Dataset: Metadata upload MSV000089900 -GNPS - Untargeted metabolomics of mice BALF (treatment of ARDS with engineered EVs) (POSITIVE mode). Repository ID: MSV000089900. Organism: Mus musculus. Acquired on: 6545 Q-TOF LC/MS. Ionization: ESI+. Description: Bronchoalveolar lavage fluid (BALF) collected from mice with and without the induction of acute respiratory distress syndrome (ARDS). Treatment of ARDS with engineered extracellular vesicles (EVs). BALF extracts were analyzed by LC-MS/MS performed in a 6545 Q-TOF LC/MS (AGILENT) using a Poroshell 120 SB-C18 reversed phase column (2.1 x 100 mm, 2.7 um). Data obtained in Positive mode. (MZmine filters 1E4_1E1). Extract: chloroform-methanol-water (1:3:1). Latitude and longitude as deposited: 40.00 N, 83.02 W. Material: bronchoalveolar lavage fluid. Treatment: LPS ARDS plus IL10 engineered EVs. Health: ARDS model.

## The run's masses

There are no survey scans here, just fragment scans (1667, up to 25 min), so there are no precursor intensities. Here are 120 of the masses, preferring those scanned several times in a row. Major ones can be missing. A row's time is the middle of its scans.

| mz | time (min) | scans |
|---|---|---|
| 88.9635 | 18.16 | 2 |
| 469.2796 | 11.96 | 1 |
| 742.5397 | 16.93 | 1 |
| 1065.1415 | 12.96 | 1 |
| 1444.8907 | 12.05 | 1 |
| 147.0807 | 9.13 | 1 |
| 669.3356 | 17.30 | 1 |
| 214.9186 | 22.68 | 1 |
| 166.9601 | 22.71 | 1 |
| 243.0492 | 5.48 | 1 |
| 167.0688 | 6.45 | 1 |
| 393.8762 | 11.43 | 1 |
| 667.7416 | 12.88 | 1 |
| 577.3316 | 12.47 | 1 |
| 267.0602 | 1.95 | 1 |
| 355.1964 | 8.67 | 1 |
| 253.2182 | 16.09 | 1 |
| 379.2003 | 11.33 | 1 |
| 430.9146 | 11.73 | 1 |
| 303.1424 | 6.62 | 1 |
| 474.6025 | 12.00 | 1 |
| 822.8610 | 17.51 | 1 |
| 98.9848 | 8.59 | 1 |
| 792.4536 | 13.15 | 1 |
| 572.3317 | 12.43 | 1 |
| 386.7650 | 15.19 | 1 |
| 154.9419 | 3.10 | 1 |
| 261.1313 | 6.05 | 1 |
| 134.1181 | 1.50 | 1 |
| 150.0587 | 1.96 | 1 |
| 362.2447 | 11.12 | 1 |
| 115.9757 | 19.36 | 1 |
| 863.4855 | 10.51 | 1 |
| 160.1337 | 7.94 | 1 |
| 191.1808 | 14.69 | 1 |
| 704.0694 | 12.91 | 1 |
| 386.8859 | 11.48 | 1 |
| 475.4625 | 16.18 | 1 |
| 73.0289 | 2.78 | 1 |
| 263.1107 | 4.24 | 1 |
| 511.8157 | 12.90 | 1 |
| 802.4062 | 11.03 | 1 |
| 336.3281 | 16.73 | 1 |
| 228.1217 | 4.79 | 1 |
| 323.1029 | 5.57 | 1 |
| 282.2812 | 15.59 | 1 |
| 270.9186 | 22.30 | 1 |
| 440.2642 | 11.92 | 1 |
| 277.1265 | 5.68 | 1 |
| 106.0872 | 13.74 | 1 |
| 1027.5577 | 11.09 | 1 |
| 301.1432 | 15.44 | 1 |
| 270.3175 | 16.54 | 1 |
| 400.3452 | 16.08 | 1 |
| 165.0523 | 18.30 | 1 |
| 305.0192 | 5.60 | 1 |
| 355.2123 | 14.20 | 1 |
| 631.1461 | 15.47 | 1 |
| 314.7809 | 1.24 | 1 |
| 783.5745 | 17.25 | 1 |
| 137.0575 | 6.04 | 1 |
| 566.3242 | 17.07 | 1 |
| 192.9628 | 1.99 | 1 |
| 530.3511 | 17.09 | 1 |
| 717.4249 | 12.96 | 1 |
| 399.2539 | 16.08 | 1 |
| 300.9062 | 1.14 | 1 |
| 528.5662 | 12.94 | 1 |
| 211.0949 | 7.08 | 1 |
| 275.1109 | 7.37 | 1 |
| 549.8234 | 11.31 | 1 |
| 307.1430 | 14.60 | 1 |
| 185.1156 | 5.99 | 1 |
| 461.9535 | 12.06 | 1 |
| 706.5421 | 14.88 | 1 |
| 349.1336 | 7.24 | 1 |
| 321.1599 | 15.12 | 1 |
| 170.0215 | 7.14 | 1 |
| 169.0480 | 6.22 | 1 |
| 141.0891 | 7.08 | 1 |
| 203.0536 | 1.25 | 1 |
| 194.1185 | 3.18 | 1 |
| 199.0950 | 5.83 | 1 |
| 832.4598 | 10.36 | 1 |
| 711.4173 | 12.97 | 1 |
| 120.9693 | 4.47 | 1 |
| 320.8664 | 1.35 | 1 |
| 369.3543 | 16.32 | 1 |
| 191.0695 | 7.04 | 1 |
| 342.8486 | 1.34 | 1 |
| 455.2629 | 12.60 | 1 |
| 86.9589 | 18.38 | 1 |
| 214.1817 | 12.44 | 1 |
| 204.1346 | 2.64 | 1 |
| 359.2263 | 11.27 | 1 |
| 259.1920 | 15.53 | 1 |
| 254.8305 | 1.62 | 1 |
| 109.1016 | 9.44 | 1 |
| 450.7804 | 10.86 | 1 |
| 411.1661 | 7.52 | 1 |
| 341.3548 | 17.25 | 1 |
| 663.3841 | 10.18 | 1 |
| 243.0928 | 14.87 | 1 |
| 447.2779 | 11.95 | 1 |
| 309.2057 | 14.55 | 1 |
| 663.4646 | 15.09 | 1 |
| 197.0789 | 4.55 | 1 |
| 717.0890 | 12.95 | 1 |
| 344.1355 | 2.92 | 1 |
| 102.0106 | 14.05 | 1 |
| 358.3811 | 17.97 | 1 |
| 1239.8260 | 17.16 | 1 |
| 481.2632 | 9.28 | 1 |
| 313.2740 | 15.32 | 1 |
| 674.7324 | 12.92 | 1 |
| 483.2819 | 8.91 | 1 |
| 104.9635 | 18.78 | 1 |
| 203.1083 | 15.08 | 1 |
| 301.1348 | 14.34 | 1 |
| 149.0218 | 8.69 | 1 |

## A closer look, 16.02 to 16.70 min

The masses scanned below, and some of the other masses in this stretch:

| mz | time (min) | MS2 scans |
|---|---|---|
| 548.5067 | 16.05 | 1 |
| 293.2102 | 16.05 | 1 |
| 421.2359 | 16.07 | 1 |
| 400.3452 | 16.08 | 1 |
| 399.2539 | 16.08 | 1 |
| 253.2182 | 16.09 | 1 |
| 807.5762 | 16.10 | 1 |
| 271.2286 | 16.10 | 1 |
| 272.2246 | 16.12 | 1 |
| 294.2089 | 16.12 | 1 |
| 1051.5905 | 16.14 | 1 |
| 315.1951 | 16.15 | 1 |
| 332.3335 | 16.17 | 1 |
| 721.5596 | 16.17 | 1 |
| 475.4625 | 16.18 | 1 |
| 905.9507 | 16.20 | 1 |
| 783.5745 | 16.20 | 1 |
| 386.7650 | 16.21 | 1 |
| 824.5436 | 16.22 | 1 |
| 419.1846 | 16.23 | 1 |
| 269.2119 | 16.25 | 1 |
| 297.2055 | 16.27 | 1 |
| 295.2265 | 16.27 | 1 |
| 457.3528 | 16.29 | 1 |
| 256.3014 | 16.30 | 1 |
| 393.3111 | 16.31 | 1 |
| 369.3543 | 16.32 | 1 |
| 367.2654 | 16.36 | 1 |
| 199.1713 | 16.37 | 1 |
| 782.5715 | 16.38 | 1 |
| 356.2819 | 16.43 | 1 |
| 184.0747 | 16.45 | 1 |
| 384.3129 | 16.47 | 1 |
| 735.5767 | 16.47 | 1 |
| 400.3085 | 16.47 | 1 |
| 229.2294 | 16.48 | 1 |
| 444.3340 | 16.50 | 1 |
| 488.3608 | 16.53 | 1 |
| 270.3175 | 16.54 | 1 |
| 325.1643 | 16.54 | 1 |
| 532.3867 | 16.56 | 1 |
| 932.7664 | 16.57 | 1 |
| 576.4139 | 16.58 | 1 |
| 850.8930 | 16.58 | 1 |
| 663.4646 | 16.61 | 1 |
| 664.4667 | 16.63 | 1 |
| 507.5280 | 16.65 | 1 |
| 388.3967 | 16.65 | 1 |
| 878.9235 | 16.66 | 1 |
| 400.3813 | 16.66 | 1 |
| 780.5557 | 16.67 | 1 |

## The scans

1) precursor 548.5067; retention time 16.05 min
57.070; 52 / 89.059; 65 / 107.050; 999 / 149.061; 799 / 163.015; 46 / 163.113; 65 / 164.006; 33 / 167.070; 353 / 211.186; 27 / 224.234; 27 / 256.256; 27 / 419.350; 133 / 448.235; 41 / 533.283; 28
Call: Likely Irganox 1076, CCCCCCCCCCCCCCCCCCOC(=O)CCc1cc(C(C)(C)C)c(O)c(C(C)(C)C)c1 or a close isomer (C35H62O3, [M+NH4]+). Estimated probability 0.80. Class: Fatty Acyls.
Annotated peaks:
- 57.070 C4H9+
- 107.050 C7H7O+
- 149.061 C9H9O2+
- 163.113 C11H15O+
- 167.070 C9H11O3+

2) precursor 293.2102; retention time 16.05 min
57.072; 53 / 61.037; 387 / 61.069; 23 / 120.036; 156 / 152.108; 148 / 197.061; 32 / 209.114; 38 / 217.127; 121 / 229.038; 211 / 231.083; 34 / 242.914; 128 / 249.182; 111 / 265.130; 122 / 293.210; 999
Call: Composition C16H30NaO3+; not identified further. This ion alone may not settle the call.

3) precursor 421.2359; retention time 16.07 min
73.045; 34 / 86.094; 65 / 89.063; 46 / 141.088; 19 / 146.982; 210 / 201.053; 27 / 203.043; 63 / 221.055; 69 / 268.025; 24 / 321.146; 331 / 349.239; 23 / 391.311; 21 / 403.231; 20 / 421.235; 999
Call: Tentatively Tri(butoxyethyl)phosphate, CCCCOCCOP(=O)(OCCOCCCC)OCCOCCCC (C18H39O7P, [M+Na]+). Estimated probability 0.56. Class: Organic phosphoric acids and derivatives.
Annotated peaks:
- 141.088 C6H14NaO2+
- 146.982 C2H5NaO4P+
- 221.055 C6H15NaO5P+
- 321.146 C12H27NaO6P+ loss of C6H12O
- 421.235 C18H39NaO7P+ precursor
Candidates for C18H39O7P [M+Na]+, with the chance of each:
- Tri(butoxyethyl)phosphate, CCCCOCCOP(=O)(OCCOCCCC)OCCOCCCC (63%)
- not listed (37%)

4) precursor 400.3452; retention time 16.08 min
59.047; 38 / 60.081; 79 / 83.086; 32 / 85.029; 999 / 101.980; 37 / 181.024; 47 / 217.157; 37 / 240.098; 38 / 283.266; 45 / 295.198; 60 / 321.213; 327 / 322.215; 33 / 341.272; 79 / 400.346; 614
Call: Level 3: CAR 16:0 | C23H45NO4 | [M+H]+.
Annotated peaks:
- 60.081 C3H10N+
- 85.029 C4H5O2+
- 283.266 C18H35O2+ loss of C5H11NO2
- 341.272 C20H37O4+ loss of C3H9N
- 400.346 C23H46NO4+ precursor

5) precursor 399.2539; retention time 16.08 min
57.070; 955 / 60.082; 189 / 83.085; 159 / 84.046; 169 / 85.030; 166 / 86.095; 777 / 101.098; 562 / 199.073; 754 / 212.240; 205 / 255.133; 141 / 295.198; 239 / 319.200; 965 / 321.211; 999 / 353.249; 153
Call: Appears at about the same time as scan 3, and the two masses fit one molecule, C18H39O7P, as [M+Na]+ there and [M+H]+ here. Without that clue: Neutral losses: CH2O2 to 353.249.

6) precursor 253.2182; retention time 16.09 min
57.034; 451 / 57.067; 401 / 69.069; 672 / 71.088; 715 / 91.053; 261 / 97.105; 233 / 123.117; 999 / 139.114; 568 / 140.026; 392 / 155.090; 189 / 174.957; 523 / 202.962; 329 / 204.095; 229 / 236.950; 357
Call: Tentative composition C16H29O2+. Much of the strong signal is not assigned to this ion.

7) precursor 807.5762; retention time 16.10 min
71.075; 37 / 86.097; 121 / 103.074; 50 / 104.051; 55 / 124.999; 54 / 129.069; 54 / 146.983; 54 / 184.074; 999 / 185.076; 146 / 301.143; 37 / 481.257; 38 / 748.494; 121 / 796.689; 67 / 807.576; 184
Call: No annotation.

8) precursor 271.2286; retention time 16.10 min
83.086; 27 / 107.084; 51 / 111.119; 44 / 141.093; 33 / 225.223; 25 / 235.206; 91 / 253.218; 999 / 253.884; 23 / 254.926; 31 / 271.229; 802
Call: Tentative composition C16H31O3+. Estimated probability 0.77.
Annotated peaks:
- 235.206 C16H27O+ loss of 2 H2O
- 253.218 C16H29O2+ loss of H2O
- 271.229 C16H31O3+ precursor

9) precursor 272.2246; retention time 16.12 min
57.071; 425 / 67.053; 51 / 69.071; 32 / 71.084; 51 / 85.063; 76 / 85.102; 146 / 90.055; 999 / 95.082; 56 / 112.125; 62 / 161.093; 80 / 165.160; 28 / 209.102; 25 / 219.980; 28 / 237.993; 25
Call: Ion C15H30NO3+, likely [M+H]+ of C15H29NO3; structure open. Estimated probability 0.93. Class: Carboxylic acids and derivatives.
Annotated peaks:
- 57.071 C4H9+
- 85.102 C6H13+ loss of C9H17NO3
- 90.055 C3H8NO2+ loss of C12H22O

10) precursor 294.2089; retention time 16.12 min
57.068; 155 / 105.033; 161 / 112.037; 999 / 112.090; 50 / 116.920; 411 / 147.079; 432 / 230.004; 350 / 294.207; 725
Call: Appears at about the same time as scan 9, and together they fit one molecule, C15H29NO3, as [M+H]+ there and [M+Na]+ here. Going by this scan only: Tentative composition C17H28NO3+. A better scan would help confirm this. Much of the strong signal is not assigned to this ion.

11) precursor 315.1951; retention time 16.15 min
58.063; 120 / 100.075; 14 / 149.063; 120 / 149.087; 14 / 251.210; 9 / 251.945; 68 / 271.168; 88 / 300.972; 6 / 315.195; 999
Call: Tentative composition C20H27O3+. A better scan would help confirm this.

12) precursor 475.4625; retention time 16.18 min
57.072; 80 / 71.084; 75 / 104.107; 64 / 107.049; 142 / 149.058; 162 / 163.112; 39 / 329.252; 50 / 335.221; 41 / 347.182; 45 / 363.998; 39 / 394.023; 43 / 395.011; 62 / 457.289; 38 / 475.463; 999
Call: Composition C29H60N2NaO+; not identified further. This ion alone may not settle the call.

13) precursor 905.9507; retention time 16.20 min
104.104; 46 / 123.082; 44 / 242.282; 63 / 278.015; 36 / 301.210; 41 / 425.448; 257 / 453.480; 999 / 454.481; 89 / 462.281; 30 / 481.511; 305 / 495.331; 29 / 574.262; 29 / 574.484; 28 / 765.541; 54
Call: [2M+H]+ of C29H60N2O; a weak lead is 1-dodecyl-3-hexadecylurea, CCCCCCCCCCCCCCCCNC(=O)NCCCCCCCCCCCC or something close to it. This ion alone may not settle the call. Estimated probability 0.63.
Annotated peaks:
- 123.082 C8H11O+
- 425.448 C27H57N2O+
- 453.480 C29H61N2O+
- 481.511 C31H65N2O+

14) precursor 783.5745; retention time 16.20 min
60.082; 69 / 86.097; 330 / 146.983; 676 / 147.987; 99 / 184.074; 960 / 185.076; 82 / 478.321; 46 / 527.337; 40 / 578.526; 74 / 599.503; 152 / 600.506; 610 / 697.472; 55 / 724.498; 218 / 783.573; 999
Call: Tentative composition C42H82NNaO8P+. Estimated probability 0.78. Class: Glycerophospholipids. What was isolated is the M+1 isotope of that ion.

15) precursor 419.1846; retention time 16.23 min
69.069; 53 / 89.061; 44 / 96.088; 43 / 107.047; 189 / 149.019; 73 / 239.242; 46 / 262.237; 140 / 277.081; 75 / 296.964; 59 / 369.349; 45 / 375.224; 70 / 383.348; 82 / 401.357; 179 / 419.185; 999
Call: Composition C24H28NaO5+; not identified further. This ion alone may not settle the call.

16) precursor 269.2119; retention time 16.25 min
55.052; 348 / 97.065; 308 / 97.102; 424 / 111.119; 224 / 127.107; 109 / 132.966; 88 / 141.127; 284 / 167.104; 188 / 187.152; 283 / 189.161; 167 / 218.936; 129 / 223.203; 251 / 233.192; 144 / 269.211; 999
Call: Tentative composition C16H29O3+. A better scan would help confirm this.

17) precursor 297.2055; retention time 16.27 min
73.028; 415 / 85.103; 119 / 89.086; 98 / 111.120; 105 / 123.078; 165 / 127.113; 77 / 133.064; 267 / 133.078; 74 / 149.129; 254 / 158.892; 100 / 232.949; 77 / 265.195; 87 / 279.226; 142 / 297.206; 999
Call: Likely the lipid MG 12:0 (C15H30O4, [M+Na]+). This ion alone may not settle the call. Estimated probability 0.86.
Annotated peaks:
- 73.028 C3H5O2+
- 85.103 C6H13+
- 123.078 C6H12NaO+ loss of C9H18O3
- 127.113 C8H15O+ loss of C7H15NaO3
- 297.206 C15H30NaO4+ precursor

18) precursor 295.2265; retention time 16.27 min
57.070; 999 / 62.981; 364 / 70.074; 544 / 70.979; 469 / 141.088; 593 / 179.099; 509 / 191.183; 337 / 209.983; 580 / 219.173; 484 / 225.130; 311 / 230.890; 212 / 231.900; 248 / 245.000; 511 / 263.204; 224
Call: Tentative composition C16H32NaO3+. This ion alone may not settle the call.

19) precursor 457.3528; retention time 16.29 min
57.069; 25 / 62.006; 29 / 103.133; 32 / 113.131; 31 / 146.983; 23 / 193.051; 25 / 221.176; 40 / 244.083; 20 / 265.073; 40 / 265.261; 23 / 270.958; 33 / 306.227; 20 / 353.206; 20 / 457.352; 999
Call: Composition C24H50NaO6+; not identified further. This ion alone may not settle the call.

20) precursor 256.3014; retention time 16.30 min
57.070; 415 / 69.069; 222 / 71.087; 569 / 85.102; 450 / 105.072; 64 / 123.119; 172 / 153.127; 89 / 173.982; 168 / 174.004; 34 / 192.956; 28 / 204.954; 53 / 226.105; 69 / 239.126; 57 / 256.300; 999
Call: Composition C17H38N+; not identified further. A better scan would help confirm this. Estimated probability 0.96.
Annotated peaks:
- 57.070 C4H9+ loss of C13H29N
- 71.087 C5H11+ loss of C12H27N
- 85.102 C6H13+ loss of C11H25N
- 256.300 C17H38N+ precursor

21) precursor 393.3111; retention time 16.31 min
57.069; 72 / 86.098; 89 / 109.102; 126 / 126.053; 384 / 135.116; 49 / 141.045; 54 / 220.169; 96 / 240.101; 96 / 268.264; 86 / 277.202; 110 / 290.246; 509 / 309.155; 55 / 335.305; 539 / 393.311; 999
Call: Likely Myristamidopropyl betaine, CCCCCCCCCCCCCC(=O)NCCC[N+](C)(C)CC(=O)[O-] or a close isomer (C21H42N2O3, [M+Na]+). Estimated probability 0.82.
Annotated peaks:
- 57.069 C4H9+
- 86.098 C5H12N+
- 109.102 C8H13+
- 126.053 C4H9NNaO2+
- 220.169 C12H23NNaO+ loss of C9H19NO2
- 268.264 C17H34NO+ loss of C4H8NNaO2
- 290.246 C17H33NNaO+ loss of C4H9NO2
- 393.311 C21H42N2NaO3+ precursor

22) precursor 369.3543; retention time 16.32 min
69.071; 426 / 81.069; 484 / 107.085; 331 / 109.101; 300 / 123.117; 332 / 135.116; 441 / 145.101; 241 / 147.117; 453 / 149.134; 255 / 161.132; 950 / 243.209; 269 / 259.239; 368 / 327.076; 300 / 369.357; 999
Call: Tentative formulas, best first: C27H45+ 0.59. Assuming C27H45+: assigned ions: 161.132 C12H17+, 149.134 C11H17+, 147.117 C11H15+, 145.101 C11H13+, 123.117 C9H15+, 109.101 C8H13+, 107.085 C8H11+, 81.069 C6H9+, 69.071 C5H9+.

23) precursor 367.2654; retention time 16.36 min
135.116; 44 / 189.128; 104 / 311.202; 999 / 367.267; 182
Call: Tentative composition C25H35O2+. Estimated probability 0.79.
Annotated peaks:
- 189.128 C13H17O+ loss of C12H18O
- 311.202 C21H27O2+ loss of C4H8
- 367.267 C25H35O2+ precursor

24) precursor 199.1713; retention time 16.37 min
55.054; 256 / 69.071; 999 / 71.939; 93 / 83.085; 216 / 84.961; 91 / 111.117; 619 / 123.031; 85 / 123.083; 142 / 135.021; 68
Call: Ion C12H23O2+, likely [M+H]+ of C12H22O2; structure open. Estimated probability 0.85.
Annotated peaks:
- 55.054 C4H7+ loss of C8H16O2
- 69.071 C5H9+ loss of C7H14O2
- 83.085 C6H11+ loss of C6H12O2
- 111.117 C8H15+ loss of C4H8O2

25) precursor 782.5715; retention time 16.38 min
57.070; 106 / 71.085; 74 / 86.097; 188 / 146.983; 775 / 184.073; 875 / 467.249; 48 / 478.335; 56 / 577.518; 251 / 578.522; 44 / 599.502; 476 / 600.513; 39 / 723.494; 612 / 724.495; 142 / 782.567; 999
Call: Composition C42H82NNaO8P+; not identified further. Estimated probability 0.97. Class: Glycerophospholipids.
Annotated peaks:
- 57.070 C4H9+
- 71.085 C5H11+
- 86.097 C5H12N+
- 146.983 C2H5NaO4P+
- 723.494 C39H73NaO8P+ loss of C3H9N
- 782.567 C42H82NNaO8P+ precursor

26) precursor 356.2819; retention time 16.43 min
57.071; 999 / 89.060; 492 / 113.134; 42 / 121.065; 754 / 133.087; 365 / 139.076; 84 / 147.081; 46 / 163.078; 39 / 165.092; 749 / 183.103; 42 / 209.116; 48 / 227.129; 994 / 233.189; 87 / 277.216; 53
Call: [M+NH4]+ of C20H34O4, probably CC(C)(C)CC(C)(C)c1ccc(OCCOCCOCCO)cc1. Estimated probability 0.72. Class: Benzene and substituted derivatives.
Annotated peaks:
- 57.071 C4H9+ from *C(C)(C)C
- 113.134 C8H17+ from *C(C)(C)CC(C)(C)C
- 121.065 C8H9O+
- 139.076 C8H11O2+
- 147.081 C10H11O+
- 165.092 C10H13O2+
- 183.103 C10H15O3+ loss of C10H23NO
- 227.129 C12H19O4+ from *c1ccc(OCCOCCOCCO)cc1
- 277.216 C18H29O2+ from *CCOCCOc1ccc(C(C)(C)CC(C)(C)C)cc1
Candidates for C20H34O4 [M+NH4]+, with the chance of each:
- CC(C)(C)CC(C)(C)c1ccc(OCCOCCOCCO)cc1 (72%)
- not listed (28%)

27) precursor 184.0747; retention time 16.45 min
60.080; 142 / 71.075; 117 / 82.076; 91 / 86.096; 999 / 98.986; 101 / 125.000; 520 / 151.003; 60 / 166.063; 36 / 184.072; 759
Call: Composition C5H15NO4P+; not identified further. Estimated probability 1.00.
Annotated peaks:
- 60.080 C3H10N+ loss of C2H5O4P
- 86.096 C5H12N+ loss of H3PO4
- 98.986 H4O4P+ loss of C5H11N
- 125.000 C2H6O4P+ loss of C3H9N
- 184.072 C5H15NO4P+ precursor

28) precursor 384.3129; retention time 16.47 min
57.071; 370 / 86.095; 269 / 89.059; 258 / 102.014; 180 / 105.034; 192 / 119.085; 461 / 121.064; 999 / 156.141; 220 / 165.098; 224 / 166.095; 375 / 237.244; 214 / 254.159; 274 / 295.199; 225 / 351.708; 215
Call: Tentative composition C22H42NO4+.

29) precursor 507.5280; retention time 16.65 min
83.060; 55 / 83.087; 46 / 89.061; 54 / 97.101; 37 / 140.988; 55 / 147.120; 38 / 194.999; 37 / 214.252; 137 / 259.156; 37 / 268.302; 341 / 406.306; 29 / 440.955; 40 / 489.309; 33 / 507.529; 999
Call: Tentative formulas, best first: C33H67N2O+ 0.19.

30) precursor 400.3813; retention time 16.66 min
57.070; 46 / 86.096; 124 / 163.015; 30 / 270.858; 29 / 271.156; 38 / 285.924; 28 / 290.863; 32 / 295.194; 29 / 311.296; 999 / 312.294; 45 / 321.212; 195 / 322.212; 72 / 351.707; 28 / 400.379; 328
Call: Tentative formulas, best first: C24H50NO3+ 0.46.

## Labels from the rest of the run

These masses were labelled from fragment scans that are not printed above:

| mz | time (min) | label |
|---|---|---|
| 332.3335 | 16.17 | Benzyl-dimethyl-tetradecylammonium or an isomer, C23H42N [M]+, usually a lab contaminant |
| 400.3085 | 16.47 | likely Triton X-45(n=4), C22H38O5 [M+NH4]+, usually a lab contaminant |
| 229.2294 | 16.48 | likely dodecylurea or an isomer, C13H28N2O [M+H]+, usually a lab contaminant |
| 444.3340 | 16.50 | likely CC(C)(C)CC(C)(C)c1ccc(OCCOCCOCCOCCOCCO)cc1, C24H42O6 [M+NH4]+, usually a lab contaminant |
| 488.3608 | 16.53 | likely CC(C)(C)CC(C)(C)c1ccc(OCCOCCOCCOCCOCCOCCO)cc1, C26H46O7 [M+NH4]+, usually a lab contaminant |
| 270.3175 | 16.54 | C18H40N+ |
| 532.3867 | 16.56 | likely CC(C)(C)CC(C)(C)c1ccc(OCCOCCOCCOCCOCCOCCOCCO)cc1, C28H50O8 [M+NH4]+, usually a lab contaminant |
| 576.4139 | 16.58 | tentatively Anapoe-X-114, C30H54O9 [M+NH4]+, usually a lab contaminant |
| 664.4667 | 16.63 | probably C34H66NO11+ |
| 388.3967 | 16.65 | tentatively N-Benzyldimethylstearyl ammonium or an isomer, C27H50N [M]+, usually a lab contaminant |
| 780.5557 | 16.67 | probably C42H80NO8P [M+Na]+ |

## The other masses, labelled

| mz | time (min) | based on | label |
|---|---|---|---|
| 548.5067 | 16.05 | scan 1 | likely Irganox 1076 or an isomer, C35H62O3 [M+NH4]+, usually a lab contaminant |
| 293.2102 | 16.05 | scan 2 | probably C16H30NaO3+ |
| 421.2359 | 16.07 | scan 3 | tentatively Tri(butoxyethyl)phosphate, C18H39O7P [M+Na]+, usually a lab contaminant |
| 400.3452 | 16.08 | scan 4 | CAR 16:0, C23H45NO4 [M+H]+ |
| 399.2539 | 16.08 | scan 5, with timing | probably [M+H]+ of the molecule that gives 421.2359 (tentatively Tri(butoxyethyl)phosphate), usually a lab contaminant |
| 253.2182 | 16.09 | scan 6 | tentatively C16H29O2+ (the spectrum may be mixed) |
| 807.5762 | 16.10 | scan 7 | unknown |
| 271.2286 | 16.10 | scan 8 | tentatively C16H31O3+ |
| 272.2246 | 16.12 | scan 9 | probably C15H29NO3 [M+H]+ |
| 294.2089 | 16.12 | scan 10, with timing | tentatively C17H28NO3+ (the spectrum may be mixed), though it may just be [M+Na]+ of the molecule that gives 272.2246 (C15H29NO3) |
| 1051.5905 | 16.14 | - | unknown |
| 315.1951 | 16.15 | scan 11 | tentatively C20H27O3+ |
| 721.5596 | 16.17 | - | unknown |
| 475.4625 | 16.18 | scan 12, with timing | probably [M+Na]+ of the molecule that gives 905.9507 (tentatively 1-dodecyl-3-hexadecylurea or an isomer), usually a lab contaminant |
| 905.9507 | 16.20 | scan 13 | tentatively 1-dodecyl-3-hexadecylurea or an isomer, C29H60N2O [2M+H]+, usually a lab contaminant |
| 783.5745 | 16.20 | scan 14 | perhaps an isotope peak of C42H82NNaO8P+ |
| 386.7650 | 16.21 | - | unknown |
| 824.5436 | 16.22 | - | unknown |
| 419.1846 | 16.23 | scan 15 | probably C24H28NaO5+ |
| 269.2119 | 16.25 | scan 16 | tentatively C16H29O3+ |
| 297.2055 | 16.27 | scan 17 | likely MG 12:0, C15H30O4 [M+Na]+ |
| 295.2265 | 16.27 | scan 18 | tentatively C16H32NaO3+ |
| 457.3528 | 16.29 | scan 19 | probably C24H50NaO6+ |
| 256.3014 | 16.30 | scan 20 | probably C17H38N+ |
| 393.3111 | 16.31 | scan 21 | likely Myristamidopropyl betaine or an isomer, C21H42N2O3 [M+Na]+, usually a lab contaminant |
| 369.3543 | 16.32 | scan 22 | unknown |
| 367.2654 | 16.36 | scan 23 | tentatively C25H35O2+ |
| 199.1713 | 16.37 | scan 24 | probably C12H22O2 [M+H]+ |
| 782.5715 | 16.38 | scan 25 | C42H82NNaO8P+ |
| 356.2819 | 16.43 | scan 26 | likely CC(C)(C)CC(C)(C)c1ccc(OCCOCCOCCO)cc1, C20H34O4 [M+NH4]+, usually a lab contaminant |
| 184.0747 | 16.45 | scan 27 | C5H15NO4P+ |
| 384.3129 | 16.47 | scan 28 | tentatively C22H42NO4+ |
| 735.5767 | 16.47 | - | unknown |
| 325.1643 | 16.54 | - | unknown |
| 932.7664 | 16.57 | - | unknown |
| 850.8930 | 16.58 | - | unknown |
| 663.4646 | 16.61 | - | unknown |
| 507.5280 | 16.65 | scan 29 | unknown |
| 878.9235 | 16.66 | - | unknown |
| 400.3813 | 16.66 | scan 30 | unknown |

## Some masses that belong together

- At 16.07 min, 2 masses probably come from one molecule, tentatively Tri(butoxyethyl)phosphate (C18H39O7P), usually a lab contaminant: 421.2359 [M+Na]+ and 399.2539 [M+H]+.
- At 16.20 min, 2 masses probably come from one molecule, tentatively 1-dodecyl-3-hexadecylurea or an isomer (C29H60N2O), usually a lab contaminant: 905.9507 [2M+H]+ and 475.4625 [M+Na]+.